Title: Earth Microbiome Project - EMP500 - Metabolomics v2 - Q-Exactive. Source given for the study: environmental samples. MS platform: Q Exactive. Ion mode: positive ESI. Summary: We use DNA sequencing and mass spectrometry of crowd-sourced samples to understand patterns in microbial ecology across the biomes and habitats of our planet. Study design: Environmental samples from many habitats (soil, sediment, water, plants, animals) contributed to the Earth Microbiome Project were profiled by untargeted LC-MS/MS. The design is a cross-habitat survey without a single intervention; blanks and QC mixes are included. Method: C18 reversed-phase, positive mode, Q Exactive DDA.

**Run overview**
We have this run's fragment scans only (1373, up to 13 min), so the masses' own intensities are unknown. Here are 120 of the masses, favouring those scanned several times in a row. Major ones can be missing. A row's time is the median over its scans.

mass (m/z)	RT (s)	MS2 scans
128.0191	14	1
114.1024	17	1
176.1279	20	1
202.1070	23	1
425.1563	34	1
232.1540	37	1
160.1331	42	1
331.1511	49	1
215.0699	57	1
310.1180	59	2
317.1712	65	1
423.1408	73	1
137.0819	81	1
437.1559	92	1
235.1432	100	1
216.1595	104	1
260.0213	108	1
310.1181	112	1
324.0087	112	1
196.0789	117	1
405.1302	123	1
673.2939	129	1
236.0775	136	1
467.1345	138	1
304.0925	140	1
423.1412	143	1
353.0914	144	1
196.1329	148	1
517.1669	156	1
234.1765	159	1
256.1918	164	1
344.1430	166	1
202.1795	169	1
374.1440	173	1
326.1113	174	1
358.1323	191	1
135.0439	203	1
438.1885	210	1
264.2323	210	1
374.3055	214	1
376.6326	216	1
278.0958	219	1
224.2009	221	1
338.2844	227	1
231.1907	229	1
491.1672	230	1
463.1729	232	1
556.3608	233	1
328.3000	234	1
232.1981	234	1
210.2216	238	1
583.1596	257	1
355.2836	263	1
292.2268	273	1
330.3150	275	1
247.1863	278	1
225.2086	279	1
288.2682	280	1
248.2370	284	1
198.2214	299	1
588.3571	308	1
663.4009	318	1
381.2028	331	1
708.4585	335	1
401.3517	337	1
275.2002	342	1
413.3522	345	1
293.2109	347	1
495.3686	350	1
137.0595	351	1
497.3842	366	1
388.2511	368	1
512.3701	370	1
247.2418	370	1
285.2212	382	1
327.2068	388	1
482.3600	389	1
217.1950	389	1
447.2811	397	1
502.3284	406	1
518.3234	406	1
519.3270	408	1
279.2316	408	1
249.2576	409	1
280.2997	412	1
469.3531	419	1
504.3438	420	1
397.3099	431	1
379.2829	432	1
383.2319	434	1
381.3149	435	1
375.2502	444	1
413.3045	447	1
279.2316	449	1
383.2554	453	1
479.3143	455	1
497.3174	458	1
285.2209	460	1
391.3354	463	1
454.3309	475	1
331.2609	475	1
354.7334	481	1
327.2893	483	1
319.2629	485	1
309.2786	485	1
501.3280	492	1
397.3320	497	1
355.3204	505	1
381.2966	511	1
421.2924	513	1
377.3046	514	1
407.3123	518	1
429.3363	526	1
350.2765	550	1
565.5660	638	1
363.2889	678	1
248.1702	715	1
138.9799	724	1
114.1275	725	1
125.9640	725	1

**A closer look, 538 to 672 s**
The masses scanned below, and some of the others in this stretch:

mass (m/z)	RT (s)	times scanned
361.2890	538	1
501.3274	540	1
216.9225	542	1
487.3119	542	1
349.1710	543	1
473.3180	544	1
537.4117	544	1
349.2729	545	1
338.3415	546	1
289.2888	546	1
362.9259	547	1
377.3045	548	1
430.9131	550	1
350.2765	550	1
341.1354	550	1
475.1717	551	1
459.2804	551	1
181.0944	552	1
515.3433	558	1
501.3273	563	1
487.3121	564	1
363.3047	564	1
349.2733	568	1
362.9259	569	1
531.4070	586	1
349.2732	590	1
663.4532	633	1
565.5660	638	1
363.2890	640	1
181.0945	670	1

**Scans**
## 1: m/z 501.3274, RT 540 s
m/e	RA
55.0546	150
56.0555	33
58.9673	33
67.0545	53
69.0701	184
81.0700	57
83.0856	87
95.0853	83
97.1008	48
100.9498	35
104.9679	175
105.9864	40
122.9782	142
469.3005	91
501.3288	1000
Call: Losses from the precursor: CH4O to 469.3005. By mass alone: 97.1008 C7H13+, 95.0853 C7H11+, 83.0856 C6H11+, 81.0700 C6H9+, 69.0701 C5H9+, 67.0545 C5H7+, 55.0546 C4H7+.

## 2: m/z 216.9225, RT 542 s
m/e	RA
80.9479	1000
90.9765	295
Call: Reads as salt cluster ion (C2H2O4ClNa4+). Estimated probability 0.97.

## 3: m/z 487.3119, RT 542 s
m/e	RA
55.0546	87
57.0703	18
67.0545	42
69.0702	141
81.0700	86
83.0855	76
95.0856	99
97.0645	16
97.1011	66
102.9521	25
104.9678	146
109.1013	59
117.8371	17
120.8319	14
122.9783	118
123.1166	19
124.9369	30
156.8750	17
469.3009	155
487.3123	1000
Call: Losses from the precursor: H2O to 469.3009. By mass alone: 123.1166 C9H15+, 109.1013 C8H13+, 97.1011 C7H13+, 97.0645 C6H9O+, 95.0856 C7H11+, 83.0855 C6H11+, 81.0700 C6H9+, 69.0702 C5H9+, 67.0545 C5H7+, 55.0546 C4H7+.

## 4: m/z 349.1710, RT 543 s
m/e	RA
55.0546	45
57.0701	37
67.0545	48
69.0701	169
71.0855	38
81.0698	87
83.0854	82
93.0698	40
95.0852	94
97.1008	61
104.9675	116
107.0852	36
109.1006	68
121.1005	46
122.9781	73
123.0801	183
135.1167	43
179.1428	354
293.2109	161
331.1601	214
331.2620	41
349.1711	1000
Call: Formula C22H21FN2O ([M+H]+), rings plus double bonds: 13. No structure assigned.
Fragment ions: 349.1711 = C22H22FN2O+ precursor | 331.1601 = C22H20FN2+ loss of H2O | 135.1167 = C10H15+ | 123.0801 = C8H11O+ | 109.1006 = C8H13+ | 107.0852 = C8H11+ | 97.1008 = C7H13+ | 95.0852 = C7H11+ | 93.0698 = C7H9+ | 83.0854 = C6H11+ | 81.0698 = C6H9+ | 71.0855 = C5H11+ | 69.0701 = C5H9+ | 67.0545 = C5H7+ | 57.0701 = C4H9+ | 55.0546 = C4H7+

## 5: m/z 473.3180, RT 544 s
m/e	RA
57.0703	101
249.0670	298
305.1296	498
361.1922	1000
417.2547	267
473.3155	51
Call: Likely formula C29H45O3P ([M+H]+, ion C29H46O3P+). Estimated probability 0.92.
Candidates for C29H45O3P [M+H]+, with the chance of each: CC(C)(C)c1ccc(OP(C)(=O)Oc2ccc(C(C)(C)C)cc2C(C)(C)C)c(C(C)(C)C)c1: 0.25 | bis(2,4-ditert-butylphenyl) methyl phosphite, COP(Oc1ccc(C(C)(C)C)cc1C(C)(C)C)Oc1ccc(C(C)(C)C)cc1C(C)(C)C: 0.14 | Cc1cc(C(C)(C)C)c(OP(O)Oc2ccc(C(C)(C)C)cc2C(C)(C)C)c(C(C)(C)C)c1: 0.11 | other: 0.50
Fragment ions: 473.3155 = C29H46O3P+ precursor | 417.2547 = C25H38O3P+ loss of C4H8 | 361.1922 = C21H30O3P+ loss of C8H16 | 305.1296 = C17H22O3P+ loss of C12H24 | 249.0670 = C13H14O3P+ | 57.0703 = C4H9+

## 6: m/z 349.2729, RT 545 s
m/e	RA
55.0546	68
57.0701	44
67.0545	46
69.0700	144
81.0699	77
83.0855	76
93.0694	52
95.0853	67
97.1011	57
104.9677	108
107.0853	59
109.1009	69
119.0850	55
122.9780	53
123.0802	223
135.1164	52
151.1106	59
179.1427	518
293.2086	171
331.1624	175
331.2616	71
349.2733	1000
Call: Ion formula probably C22H37O3+. Estimated probability 0.85.
Fragment ions: 349.2733 = C22H37O3+ precursor | 179.1427 = C12H19O+ loss of C10H18O2 | 151.1106 = C10H15O+ loss of C12H22O2 | 135.1164 = C10H15+ | 123.0802 = C8H11O+ | 119.0850 = C9H11+ | 109.1009 = C8H13+ | 107.0853 = C8H11+ | 97.1011 = C7H13+ | 95.0853 = C7H11+ | 93.0694 = C7H9+ | 83.0855 = C6H11+ | 81.0699 = C6H9+ | 69.0700 = C5H9+ | 67.0545 = C5H7+ | 57.0701 = C4H9+ | 55.0546 = C4H7+

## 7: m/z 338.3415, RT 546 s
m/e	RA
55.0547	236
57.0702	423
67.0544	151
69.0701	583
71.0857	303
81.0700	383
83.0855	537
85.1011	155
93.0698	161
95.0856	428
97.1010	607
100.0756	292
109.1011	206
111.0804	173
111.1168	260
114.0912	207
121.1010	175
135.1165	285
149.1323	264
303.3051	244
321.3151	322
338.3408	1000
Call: Likely formula C22H43NO ([M+H]+, ion C22H44NO+). Estimated probability 0.93. Likely class: Fatty Acyls.
Fragment ions: 338.3408 = C22H44NO+ precursor | 321.3151 = C22H41O+ loss of NH3 | 303.3051 = C22H39+ loss of H2O + NH3 | 149.1323 = C11H17+ | 135.1165 = C10H15+ | 114.0912 = C6H12NO+ | 111.1168 = C8H15+ | 111.0804 = C7H11O+ | 109.1011 = C8H13+ | 100.0756 = C5H10NO+ | 97.1010 = C7H13+ | 95.0856 = C7H11+ | 93.0698 = C7H9+ | 85.1011 = C6H13+ | 83.0855 = C6H11+ | 81.0700 = C6H9+ | 71.0857 = C5H11+ | 69.0701 = C5H9+ | 67.0544 = C5H7+ | 57.0702 = C4H9+ | 55.0547 = C4H7+

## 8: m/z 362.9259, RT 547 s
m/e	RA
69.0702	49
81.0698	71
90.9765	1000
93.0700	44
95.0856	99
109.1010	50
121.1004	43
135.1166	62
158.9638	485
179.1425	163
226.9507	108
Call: Reads as salt cluster ion. Estimated probability 0.80.

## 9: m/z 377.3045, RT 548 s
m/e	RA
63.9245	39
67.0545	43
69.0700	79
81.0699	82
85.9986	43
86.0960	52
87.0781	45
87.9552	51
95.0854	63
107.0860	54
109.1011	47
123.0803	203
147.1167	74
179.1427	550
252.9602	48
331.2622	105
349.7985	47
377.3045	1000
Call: Ion formula probably C24H41O3+. Estimated probability 0.74.
Fragment ions: 377.3045 = C24H41O3+ precursor | 331.2622 = C22H35O2+ loss of C2H6O | 179.1427 = C12H19O+ loss of C12H22O2 | 147.1167 = C11H15+ | 123.0803 = C8H11O+ | 109.1011 = C8H13+ | 107.0860 = C8H11+ | 95.0854 = C7H11+ | 81.0699 = C6H9+ | 69.0700 = C5H9+ | 67.0545 = C5H7+

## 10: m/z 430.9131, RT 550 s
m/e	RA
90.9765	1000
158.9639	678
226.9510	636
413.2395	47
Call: Reads as salt cluster ion. Estimated probability 0.84.

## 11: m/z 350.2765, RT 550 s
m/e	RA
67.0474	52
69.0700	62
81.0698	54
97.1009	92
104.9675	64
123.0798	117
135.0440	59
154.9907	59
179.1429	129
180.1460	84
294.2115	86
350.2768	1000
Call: Ion formula probably C22H37O3+. What was isolated is the M+1 isotope of that ion. Estimated probability 0.74.

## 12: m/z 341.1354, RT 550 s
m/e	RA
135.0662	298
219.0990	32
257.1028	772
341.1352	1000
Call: Likely formula C16H16N6O3 ([M+H]+, ion C16H17N6O3+). Estimated probability 0.74.
Candidates for C16H16N6O3 [M+H]+, with the chance of each: clathridimine, CN1C(=N)NC(=Nc2nc(Cc3ccc4c(c3)OCO4)cn2C)C1=O: 0.13 | Cc1noc(CNc2ncc(Cc3ccc4c(c3)OCO4)c(N)n2)n1 (in silico): 0.05 | other: 0.82
Fragment ions: 341.1352 = C16H17N6O3+ precursor | 257.1028 = C13H13N4O2+ loss of C3H4N2O | 219.0990 = C9H11N6O+ loss of C7H6O2 | 135.0662 = C6H7N4+

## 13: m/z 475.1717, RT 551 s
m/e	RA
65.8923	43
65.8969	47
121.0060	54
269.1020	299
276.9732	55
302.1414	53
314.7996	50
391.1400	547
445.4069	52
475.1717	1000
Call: Candidate ion formulas, none certain: C24H31N2O4S2+ 0.62. The first would be C24H30N2O4S2 as [M+H]+. Under C24H31N2O4S2+: assigned product ions: 391.1400 C21H27O3S2+, 302.1414 C14H24NO4S+, 269.1020 C14H21OS2+, 121.0060 C2H5N2O2S+.

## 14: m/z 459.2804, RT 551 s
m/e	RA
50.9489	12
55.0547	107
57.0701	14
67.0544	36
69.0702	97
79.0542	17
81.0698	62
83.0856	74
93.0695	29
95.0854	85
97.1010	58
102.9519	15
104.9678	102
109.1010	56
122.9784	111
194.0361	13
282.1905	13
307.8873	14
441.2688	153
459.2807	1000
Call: Losses from the precursor: H2O to 441.2688. By mass alone: 109.1010 C8H13+, 97.1010 C7H13+, 95.0854 C7H11+, 93.0695 C7H9+, 83.0856 C6H11+, 81.0698 C6H9+, 79.0542 C6H7+, 69.0702 C5H9+, 67.0544 C5H7+, 57.0701 C4H9+.

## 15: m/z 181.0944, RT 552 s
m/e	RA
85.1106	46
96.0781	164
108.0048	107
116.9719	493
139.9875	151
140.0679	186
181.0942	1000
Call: Ion formula probably C7H14N2NaO2+.

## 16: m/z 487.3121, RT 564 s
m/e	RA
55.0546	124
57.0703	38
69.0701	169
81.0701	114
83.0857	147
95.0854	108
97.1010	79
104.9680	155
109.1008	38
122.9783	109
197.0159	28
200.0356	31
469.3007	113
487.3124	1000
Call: Losses from the precursor: H2O to 469.3007. By mass alone: 109.1008 C8H13+, 97.1010 C7H13+, 95.0854 C7H11+, 83.0857 C6H11+, 81.0701 C6H9+, 69.0701 C5H9+, 57.0703 C4H9+, 55.0546 C4H7+.

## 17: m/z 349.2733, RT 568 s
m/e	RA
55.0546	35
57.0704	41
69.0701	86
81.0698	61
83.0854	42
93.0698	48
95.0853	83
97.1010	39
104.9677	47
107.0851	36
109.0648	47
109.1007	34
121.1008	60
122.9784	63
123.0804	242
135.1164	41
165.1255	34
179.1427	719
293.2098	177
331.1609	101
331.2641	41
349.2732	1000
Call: Ion formula C22H37O3+; adduct and structure open. Estimated probability 0.99.
Fragment ions: 349.2732 = C22H37O3+ precursor | 179.1427 = C12H19O+ loss of C10H18O2 | 135.1164 = C10H15+ | 123.0804 = C8H11O+ | 109.1007 = C8H13+ | 109.0648 = C7H9O+ | 107.0851 = C8H11+ | 97.1010 = C7H13+ | 95.0853 = C7H11+ | 93.0698 = C7H9+ | 83.0854 = C6H11+ | 81.0698 = C6H9+ | 69.0701 = C5H9+ | 57.0704 = C4H9+ | 55.0546 = C4H7+

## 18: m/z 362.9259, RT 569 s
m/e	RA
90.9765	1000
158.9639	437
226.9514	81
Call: Reads as salt cluster ion. Estimated probability 0.94.

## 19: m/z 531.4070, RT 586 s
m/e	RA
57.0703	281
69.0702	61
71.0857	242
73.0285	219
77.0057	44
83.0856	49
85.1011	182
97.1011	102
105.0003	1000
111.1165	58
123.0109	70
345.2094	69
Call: [M+H]+ of C30H58O5S; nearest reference C(CCCC(O)CCCCC)CCOC(=O)CCSCCC(=O)OCCCCCCCCCCCC, or a close isomer. The spectrum does not place double bonds or branches.
Fragment ions: 345.2094 = C18H33O4S+ loss of C12H26O | 123.0109 = C3H7O3S+ | 111.1165 = C8H15+ | 105.0003 = C3H5O2S+ | 97.1011 = C7H13+ | 85.1011 = C6H13+ | 83.0856 = C6H11+ | 77.0057 = C2H5OS+ | 73.0285 = C3H5O2+ | 71.0857 = C5H11+

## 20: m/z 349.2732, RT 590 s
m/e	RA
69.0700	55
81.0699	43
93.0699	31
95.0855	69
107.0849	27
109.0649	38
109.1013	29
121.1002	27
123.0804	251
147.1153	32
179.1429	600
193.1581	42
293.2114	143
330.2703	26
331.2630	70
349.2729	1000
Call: Ion formula C22H37O3+; adduct and structure open. Estimated probability 0.99.
Fragment ions: 349.2729 = C22H37O3+ precursor | 331.2630 = C22H35O2+ loss of H2O | 293.2114 = C18H29O3+ loss of C4H8 | 193.1581 = C13H21O+ loss of C9H16O2 | 179.1429 = C12H19O+ loss of C10H18O2 | 123.0804 = C8H11O+ | 109.1013 = C8H13+ | 109.0649 = C7H9O+ | 107.0849 = C8H11+ | 95.0855 = C7H11+ | 93.0699 = C7H9+ | 81.0699 = C6H9+ | 69.0700 = C5H9+

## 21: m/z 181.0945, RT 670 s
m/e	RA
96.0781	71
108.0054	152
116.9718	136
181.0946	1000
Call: Likely formula C7H14N2O2 ([M+Na]+, ion C7H14N2NaO2+). Estimated probability 0.96.
Candidates for C7H14N2O2 [M+Na]+, with the chance of each: N-(diethylcarbamoyl)acetamide, CCN(CC)C(=O)NC(C)=O: 0.25 | other: 0.75
Fragment ions: 181.0946 = C7H14N2NaO2+ precursor | 108.0054 = C3H3NNaO2+ loss of C4H11N | 96.0781 = C4H11NNa+ loss of C3H3NO2

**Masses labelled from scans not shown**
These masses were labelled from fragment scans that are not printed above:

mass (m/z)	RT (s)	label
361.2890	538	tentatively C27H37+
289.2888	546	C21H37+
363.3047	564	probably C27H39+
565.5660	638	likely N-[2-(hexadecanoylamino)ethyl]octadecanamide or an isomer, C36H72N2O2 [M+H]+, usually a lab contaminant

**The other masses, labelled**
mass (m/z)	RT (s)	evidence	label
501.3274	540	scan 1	unassigned
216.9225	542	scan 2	probably a salt cluster ion
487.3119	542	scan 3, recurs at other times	unassigned (perhaps background, or a peak's tail)
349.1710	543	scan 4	probably C22H21FN2O [M+H]+
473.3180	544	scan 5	probably C29H45O3P [M+H]+
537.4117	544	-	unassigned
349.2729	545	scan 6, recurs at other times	tentatively C22H37O3+ (perhaps background, or a peak's tail)
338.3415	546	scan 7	probably C22H43NO [M+H]+
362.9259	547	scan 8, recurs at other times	probably a salt cluster ion (perhaps background, or a peak's tail)
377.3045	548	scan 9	tentatively C24H41O3+
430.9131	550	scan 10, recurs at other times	probably a salt cluster ion (perhaps background, or a peak's tail)
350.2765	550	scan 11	perhaps an isotope peak of C22H37O3+
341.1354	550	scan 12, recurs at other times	probably C16H16N6O3 [M+H]+ (perhaps background, or a peak's tail)
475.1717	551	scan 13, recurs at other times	unassigned (perhaps background, or a peak's tail)
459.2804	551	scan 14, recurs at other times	unassigned (perhaps background, or a peak's tail)
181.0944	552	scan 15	tentatively C7H14N2NaO2+
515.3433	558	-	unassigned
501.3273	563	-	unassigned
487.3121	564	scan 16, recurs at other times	unassigned (perhaps background, or a peak's tail)
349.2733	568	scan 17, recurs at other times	C22H37O3+ (perhaps background, or a peak's tail)
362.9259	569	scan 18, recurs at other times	probably a salt cluster ion (perhaps background, or a peak's tail)
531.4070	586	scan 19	tentatively CCCCCCCCCCCCOC(=O)CCSCCC(=O)OCCCCCCC(O)CCCCC or an isomer, C30H58O5S [M+H]+, usually a lab contaminant
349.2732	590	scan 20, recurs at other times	C22H37O3+ (perhaps background, or a peak's tail)
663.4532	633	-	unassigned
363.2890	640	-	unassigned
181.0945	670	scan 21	probably C7H14N2O2 [M+Na]+